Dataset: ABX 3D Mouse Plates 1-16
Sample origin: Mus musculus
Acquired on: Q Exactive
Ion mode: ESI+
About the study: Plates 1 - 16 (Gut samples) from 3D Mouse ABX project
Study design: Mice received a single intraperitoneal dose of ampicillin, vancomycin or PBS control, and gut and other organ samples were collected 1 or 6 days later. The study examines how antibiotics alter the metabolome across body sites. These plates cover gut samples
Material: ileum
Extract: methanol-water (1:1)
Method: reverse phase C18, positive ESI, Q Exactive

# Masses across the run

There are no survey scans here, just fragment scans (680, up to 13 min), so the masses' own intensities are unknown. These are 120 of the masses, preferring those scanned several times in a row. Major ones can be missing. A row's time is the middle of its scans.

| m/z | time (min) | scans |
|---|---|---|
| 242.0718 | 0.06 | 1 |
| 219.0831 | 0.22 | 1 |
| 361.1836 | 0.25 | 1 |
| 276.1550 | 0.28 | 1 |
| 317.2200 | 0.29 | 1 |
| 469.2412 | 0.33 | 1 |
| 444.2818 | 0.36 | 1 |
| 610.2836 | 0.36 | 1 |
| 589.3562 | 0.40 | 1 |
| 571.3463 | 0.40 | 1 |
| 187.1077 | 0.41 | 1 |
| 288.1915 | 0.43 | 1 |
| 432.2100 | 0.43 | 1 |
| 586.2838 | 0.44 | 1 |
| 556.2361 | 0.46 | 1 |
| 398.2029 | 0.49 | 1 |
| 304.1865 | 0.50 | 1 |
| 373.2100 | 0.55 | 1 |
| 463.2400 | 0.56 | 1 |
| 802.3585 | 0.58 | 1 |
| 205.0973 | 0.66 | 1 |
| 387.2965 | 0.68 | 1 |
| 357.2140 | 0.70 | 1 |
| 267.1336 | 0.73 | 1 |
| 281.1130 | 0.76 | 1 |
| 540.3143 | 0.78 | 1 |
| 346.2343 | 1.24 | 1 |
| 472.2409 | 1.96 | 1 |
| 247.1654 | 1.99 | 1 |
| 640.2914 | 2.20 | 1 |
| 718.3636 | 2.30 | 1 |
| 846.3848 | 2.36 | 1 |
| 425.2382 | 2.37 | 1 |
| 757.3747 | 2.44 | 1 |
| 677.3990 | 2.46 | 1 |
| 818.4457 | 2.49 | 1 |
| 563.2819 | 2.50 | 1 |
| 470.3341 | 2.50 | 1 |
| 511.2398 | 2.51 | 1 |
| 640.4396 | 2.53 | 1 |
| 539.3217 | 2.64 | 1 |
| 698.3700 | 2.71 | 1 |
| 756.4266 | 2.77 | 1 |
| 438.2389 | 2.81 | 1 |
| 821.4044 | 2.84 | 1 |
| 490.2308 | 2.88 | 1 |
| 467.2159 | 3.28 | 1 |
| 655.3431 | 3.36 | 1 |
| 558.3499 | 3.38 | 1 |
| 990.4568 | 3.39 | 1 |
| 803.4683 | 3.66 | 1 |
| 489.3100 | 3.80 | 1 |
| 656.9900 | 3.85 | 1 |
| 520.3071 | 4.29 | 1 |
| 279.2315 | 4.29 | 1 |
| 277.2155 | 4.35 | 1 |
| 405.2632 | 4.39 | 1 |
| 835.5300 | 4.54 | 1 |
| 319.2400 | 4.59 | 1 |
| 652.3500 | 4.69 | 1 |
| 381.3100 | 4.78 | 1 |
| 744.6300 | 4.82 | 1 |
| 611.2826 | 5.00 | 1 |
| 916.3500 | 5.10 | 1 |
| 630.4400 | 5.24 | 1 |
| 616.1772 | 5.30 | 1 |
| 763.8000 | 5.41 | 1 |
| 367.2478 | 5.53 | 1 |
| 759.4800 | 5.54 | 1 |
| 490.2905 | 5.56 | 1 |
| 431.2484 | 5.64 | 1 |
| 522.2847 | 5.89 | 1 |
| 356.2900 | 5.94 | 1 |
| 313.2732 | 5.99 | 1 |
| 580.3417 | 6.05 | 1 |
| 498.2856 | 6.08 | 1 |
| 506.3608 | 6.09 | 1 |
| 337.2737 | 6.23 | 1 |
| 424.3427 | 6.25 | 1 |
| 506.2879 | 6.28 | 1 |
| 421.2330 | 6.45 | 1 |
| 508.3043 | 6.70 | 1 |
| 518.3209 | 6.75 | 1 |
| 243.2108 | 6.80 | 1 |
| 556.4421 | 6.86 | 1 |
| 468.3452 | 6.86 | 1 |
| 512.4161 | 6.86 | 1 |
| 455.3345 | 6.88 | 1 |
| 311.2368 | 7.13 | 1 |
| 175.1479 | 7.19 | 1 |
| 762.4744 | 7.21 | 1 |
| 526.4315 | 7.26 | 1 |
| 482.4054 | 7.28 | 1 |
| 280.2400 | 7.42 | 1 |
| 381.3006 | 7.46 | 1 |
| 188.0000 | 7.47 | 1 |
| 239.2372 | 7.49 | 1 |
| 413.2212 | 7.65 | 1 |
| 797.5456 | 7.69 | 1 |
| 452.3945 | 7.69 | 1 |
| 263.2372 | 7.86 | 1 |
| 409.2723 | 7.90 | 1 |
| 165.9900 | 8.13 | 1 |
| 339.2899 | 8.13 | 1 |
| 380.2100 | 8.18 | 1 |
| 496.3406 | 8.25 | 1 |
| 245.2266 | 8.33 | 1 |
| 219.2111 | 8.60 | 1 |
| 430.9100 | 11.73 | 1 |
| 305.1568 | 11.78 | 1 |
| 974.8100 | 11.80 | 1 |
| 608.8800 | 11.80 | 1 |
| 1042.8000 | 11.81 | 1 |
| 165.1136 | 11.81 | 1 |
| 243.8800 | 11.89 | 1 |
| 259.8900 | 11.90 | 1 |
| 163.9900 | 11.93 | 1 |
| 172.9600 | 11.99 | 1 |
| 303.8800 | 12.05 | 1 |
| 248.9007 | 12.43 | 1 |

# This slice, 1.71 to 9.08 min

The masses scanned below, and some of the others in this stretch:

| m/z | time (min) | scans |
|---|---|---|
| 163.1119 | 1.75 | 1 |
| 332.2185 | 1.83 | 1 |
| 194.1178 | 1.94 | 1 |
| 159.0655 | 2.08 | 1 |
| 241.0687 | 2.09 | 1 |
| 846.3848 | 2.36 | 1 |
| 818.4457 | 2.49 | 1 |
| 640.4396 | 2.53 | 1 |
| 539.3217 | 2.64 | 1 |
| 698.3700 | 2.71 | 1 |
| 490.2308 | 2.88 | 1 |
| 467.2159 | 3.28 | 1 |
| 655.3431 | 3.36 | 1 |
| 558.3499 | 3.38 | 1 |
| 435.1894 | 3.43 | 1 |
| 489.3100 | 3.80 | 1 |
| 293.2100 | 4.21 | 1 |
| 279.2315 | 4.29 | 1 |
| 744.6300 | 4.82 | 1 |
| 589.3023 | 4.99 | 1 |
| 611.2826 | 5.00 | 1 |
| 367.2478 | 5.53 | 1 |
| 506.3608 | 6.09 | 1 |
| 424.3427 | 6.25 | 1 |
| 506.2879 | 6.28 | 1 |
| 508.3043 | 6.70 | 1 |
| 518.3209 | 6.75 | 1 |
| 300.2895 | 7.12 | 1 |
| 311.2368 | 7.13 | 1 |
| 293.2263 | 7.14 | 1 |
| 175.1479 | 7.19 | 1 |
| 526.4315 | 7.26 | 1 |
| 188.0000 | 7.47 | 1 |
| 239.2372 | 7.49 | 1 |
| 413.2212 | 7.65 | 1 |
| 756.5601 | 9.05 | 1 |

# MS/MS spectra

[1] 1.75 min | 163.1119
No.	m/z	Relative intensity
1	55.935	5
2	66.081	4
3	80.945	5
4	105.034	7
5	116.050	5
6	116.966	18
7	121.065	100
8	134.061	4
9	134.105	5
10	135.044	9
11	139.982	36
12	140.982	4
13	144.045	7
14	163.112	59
Likely formula C11H14O ([M+H]+, ion C11H15O+). Confidence 0.89.
Ranked candidates for C11H14O [M+H]+:
  4'-Isopropylacetophenone, CC(=O)c1ccc(C(C)C)cc1 0.44
  other 0.56
Fragment ions:
  105.034 C7H5O+ (loss of C4H10)
  121.065 C8H9O+ (loss of C3H6)
  163.112 C11H15O+ precursor

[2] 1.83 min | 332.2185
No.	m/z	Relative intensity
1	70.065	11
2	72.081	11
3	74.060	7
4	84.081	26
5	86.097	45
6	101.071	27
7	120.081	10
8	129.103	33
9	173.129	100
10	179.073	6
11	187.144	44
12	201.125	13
Likely formula C15H29N3O5 ([M+H]+, ion C15H30N3O5+). Confidence 0.96.
Ranked candidates for C15H29N3O5 [M+H]+:
  Thr-Val-Leu, CC(C)CC(NC(=O)C(NC(=O)C(N)C(C)O)C(C)C)C(=O)O 0.20
  Thr-Val-Ile, CCC(C)C(NC(=O)C(NC(=O)C(N)C(C)O)C(C)C)C(=O)O 0.14
  other 0.66
Fragment ions:
  70.065 C4H8N+
  72.081 C4H10N+
  74.060 C3H8NO+
  84.081 C5H10N+
  86.097 C5H12N+
  101.071 C4H9N2O+
  120.081 C8H10N+
  129.103 C6H13N2O+
  173.129 C8H17N2O2+
  187.144 C9H19N2O2+

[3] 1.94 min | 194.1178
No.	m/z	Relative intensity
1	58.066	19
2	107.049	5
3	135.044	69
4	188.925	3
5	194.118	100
[M]+ of C11H16NO2; best candidate, uncertain: (4-carboxyphenyl)methyl-trimethylazanium, C[N+](C)(C)Cc1ccc(C(=O)O)cc1. Confidence 0.58.
Ranked candidates for C11H16NO2 [M]+:
  (4-carboxyphenyl)methyl-trimethylazanium, C[N+](C)(C)Cc1ccc(C(=O)O)cc1 0.58
  (3-carboxyphenyl)methyl-trimethylazanium, C[N+](C)(C)Cc1cccc(C(=O)O)c1 0.06
  other 0.36
Fragment ions:
  58.066 C3H8N+
  107.049 C7H7O+ (loss of C4H9NO)
  135.044 C8H7O2+ (loss of C3H9N)
  194.118 C11H16NO2+ precursor

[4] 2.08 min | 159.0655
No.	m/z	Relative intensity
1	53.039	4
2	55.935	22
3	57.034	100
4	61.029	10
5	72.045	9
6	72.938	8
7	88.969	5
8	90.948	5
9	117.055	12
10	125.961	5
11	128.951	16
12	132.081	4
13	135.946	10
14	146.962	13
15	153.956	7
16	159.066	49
Best ion formula, uncertain: C7H11O4+. May be an in-source fragment. Confidence 0.85.
Fragment ions:
  53.039 C4H5+
  57.034 C3H5O+
  61.029 C2H5O2+ (loss of C5H6O2)
  117.055 C5H9O3+ (loss of C2H2O)
  159.066 C7H11O4+ precursor

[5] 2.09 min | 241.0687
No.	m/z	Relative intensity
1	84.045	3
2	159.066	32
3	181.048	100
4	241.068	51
Likely triacetin, CC(=O)OCC(COC(C)=O)OC(C)=O (C9H14O6, [M+Na]+). Confidence 0.78. Likely class: Glycerolipids.
Ranked candidates for C9H14O6 [M+Na]+:
  triacetin, CC(=O)OCC(COC(C)=O)OC(C)=O 0.78
  other 0.22
Fragment ions:
  159.066 C7H11O4+ (loss of C2H3NaO2)
  181.048 C7H10NaO4+ (loss of C2H4O2)
  241.068 C9H14NaO6+ precursor

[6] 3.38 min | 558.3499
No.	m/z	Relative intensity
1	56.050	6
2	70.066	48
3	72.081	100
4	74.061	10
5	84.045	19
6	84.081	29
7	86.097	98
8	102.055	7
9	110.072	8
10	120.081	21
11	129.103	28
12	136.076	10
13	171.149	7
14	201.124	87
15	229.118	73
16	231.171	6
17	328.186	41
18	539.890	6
Likely formula C26H47N5O8 ([M+H]+, ion C26H48N5O8+). Confidence 0.95. Likely class: Carboxylic acids and derivatives.
Fragment ions:
  56.050 C3H6N+
  70.066 C4H8N+
  72.081 C4H10N+
  74.061 C3H8NO+
  84.045 C4H6NO+
  84.081 C5H10N+
  86.097 C5H12N+
  102.055 C4H8NO2+
  110.072 C5H8N3+
  120.081 C8H10N+
  129.103 C6H13N2O+
  136.076 C8H10NO+
  171.149 C9H19N2O+
  201.124 C9H17N2O3+
  229.118 C10H17N2O4+
  231.171 C11H23N2O3+
  328.186 C15H26N3O5+

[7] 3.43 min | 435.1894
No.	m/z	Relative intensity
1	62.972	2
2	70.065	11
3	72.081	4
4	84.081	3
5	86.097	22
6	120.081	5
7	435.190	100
Likely formula C23H28N2O5 ([M+Na]+, ion C23H28N2NaO5+). Confidence 0.92. Likely class: Cinnamic acids and derivatives. This ion alone may not settle the call.
Fragment ions:
  70.065 C4H8N+
  72.081 C4H10N+
  84.081 C5H10N+
  86.097 C5H12N+
  120.081 C8H10N+
  435.190 C23H28N2NaO5+ precursor

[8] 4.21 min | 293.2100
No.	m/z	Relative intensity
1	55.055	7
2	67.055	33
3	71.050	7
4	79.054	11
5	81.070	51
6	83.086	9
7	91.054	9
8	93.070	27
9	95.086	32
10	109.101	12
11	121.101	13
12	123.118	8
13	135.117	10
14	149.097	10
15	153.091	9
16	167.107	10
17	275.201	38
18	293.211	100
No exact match. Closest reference: FA 18:2;O ([M+H-H2O]+ 279.2319), shifted by +13.9793 (+O -H2). 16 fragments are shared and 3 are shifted. Ion formula C18H29O3+. The formula is firmer than the structure.
Fragment ions:
  55.055 C4H7+
  67.055 C5H7+
  71.050 C4H7O+
  79.054 C6H7+
  81.070 C6H9+
  83.086 C6H11+
  91.054 C7H7+
  93.070 C7H9+
  95.086 C7H11+
  109.101 C8H13+
  121.101 C9H13+
  123.118 C9H15+
  135.117 C10H15+
  149.097 C10H13O+
  275.201 C18H27O2+ (loss of H2O)
  293.211 C18H29O3+ precursor

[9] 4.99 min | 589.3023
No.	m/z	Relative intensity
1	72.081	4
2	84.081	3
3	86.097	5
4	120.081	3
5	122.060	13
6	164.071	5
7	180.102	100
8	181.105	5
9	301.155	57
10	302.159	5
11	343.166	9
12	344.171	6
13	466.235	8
Likely formula C33H40N4O6 ([M+H]+, ion C33H41N4O6+). Confidence 0.96. Likely class: Tetrapyrroles and derivatives.
Ranked candidates for C33H40N4O6 [M+H]+:
  C=CC1=C(C)C(Cc2[nH]c(Cc3[nH]c(CC4NC(=O)C(C)=C4C=C)c(C)c3CCC(=O)O)c(CCC(=O)O)c2C)NC1=O 0.23
  CCC1=C(C)C(=O)NC1=Cc1[nH]c(Cc2[nH]c(C=C3NC(=O)C(C)=C3CC)c(C)c2CCC(=O)O)c(CCC(=O)O)c1C 0.03
  C=CC1=C(C)C(Cc2[nH]c(Cc3[nH]c(CC4NC(=O)C(C=C)=C4C)c(C)c3CCC(=O)O)c(CCC(=O)O)c2C)NC1=O (in silico) 0.03
  other 0.71
Fragment ions:
  86.097 C5H12N+
  122.060 C7H8NO+
  164.071 C9H10NO2+
  180.102 C10H14NO2+
  301.155 C17H21N2O3+
  343.166 C19H23N2O4+
  466.235 C26H32N3O5+

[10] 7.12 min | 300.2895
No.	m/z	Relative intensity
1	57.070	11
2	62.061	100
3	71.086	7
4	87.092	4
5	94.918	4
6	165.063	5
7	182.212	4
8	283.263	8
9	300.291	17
Lipid: NAE 16:0 (C18H37NO2, [M+H]+). Branching and the place of the chain on the backbone are not determined.
Fragment ions:
  57.070 C4H9+
  62.061 C2H8NO+
  71.086 C5H11+
  283.263 C18H35O2+ (loss of NH3)
  300.291 C18H38NO2+ precursor

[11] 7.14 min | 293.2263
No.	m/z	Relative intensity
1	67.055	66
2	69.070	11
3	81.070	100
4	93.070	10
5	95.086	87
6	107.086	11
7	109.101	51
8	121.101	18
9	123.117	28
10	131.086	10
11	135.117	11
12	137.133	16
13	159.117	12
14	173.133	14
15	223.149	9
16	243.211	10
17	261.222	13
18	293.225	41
The ion is C22H29+. Confidence 0.95.
Ranked candidates for C22H30O [M+H-H2O]+:
  Desogestrel, C#CC1(O)CCC2C3CCC4=CCCCC4C3C(=C)CC21CC 0.11
  other 0.89
Fragment ions:
  67.055 C5H7+
  69.070 C5H9+
  81.070 C6H9+
  93.070 C7H9+
  95.086 C7H11+
  107.086 C8H11+
  109.101 C8H13+
  121.101 C9H13+
  123.117 C9H15+
  131.086 C10H11+
  135.117 C10H15+
  137.133 C10H17+
  159.117 C12H15+
  173.133 C13H17+
  223.149 C17H19+ (loss of C5H10)
  243.211 C18H27+ (loss of C4H2)
  293.225 C22H29+ precursor

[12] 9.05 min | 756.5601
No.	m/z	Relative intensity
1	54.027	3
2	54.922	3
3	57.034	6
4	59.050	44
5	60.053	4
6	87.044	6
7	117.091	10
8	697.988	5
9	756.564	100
[M+Na]+ of HexCer 34:0;O4, C40H79NO10. This ion alone may not settle the call. Confidence 0.92.
Fragment ions:
  57.034 C3H5O+
  59.050 C3H7O+
  87.044 C4H7O2+
  117.091 C6H13O2+
  756.564 C40H79NNaO10+ precursor

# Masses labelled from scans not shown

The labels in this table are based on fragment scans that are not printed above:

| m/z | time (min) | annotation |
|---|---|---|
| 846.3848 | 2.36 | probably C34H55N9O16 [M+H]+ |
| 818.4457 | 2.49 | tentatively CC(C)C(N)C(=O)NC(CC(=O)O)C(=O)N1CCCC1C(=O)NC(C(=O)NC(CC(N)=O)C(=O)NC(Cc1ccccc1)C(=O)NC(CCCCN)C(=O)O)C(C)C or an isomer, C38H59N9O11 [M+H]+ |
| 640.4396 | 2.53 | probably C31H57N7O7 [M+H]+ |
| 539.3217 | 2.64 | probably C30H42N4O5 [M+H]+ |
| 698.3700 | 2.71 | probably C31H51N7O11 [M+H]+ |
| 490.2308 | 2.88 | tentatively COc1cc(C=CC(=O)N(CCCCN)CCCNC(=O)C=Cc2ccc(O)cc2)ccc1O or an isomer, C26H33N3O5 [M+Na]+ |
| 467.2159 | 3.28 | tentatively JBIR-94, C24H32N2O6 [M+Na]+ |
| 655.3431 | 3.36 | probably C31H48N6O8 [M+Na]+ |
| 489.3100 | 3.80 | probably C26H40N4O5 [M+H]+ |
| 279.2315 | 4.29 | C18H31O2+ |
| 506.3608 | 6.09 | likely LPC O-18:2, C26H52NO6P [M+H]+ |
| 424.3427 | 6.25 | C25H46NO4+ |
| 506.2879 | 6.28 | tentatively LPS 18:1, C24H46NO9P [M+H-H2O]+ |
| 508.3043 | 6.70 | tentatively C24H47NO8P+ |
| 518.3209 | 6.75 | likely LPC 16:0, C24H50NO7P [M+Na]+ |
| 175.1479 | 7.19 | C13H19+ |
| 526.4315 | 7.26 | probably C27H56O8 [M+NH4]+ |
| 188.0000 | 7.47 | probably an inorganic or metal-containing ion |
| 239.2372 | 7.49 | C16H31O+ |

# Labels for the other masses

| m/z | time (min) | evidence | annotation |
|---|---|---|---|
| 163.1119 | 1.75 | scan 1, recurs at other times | probably C11H14O [M+H]+ (perhaps background, or a peak's tail) |
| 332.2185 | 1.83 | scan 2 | probably C15H29N3O5 [M+H]+ |
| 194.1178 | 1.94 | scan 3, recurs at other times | tentatively (4-carboxyphenyl)methyl-trimethylazanium, C11H16NO2 [M]+, usually a lab contaminant (perhaps background, or a peak's tail) |
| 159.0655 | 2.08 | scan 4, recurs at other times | tentatively C7H11O4+ (perhaps background, or a peak's tail) |
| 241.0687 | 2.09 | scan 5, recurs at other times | likely triacetin, C9H14O6 [M+Na]+ (perhaps background, or a peak's tail) |
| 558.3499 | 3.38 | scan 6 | probably C26H47N5O8 [M+H]+ |
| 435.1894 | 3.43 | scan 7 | probably C23H28N2O5 [M+Na]+ |
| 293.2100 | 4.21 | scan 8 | C18H29O3+ |
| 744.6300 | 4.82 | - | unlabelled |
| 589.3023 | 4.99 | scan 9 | probably C33H40N4O6 [M+H]+ |
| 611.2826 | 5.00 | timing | probably [M+Na]+ of the molecule that gives 589.3023 (C33H40N4O6) |
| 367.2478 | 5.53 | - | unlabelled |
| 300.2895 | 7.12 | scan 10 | NAE 16:0, C18H37NO2 [M+H]+ |
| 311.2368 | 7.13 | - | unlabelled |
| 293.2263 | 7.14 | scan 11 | C22H29+ |
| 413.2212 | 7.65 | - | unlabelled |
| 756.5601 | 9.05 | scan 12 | likely HexCer 34:0;O4, C40H79NO10 [M+Na]+ |

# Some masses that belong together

- At 4.99 min, 2 masses probably come from one molecule, C33H40N4O6: 589.3023 [M+H]+ and 611.2826 [M+Na]+.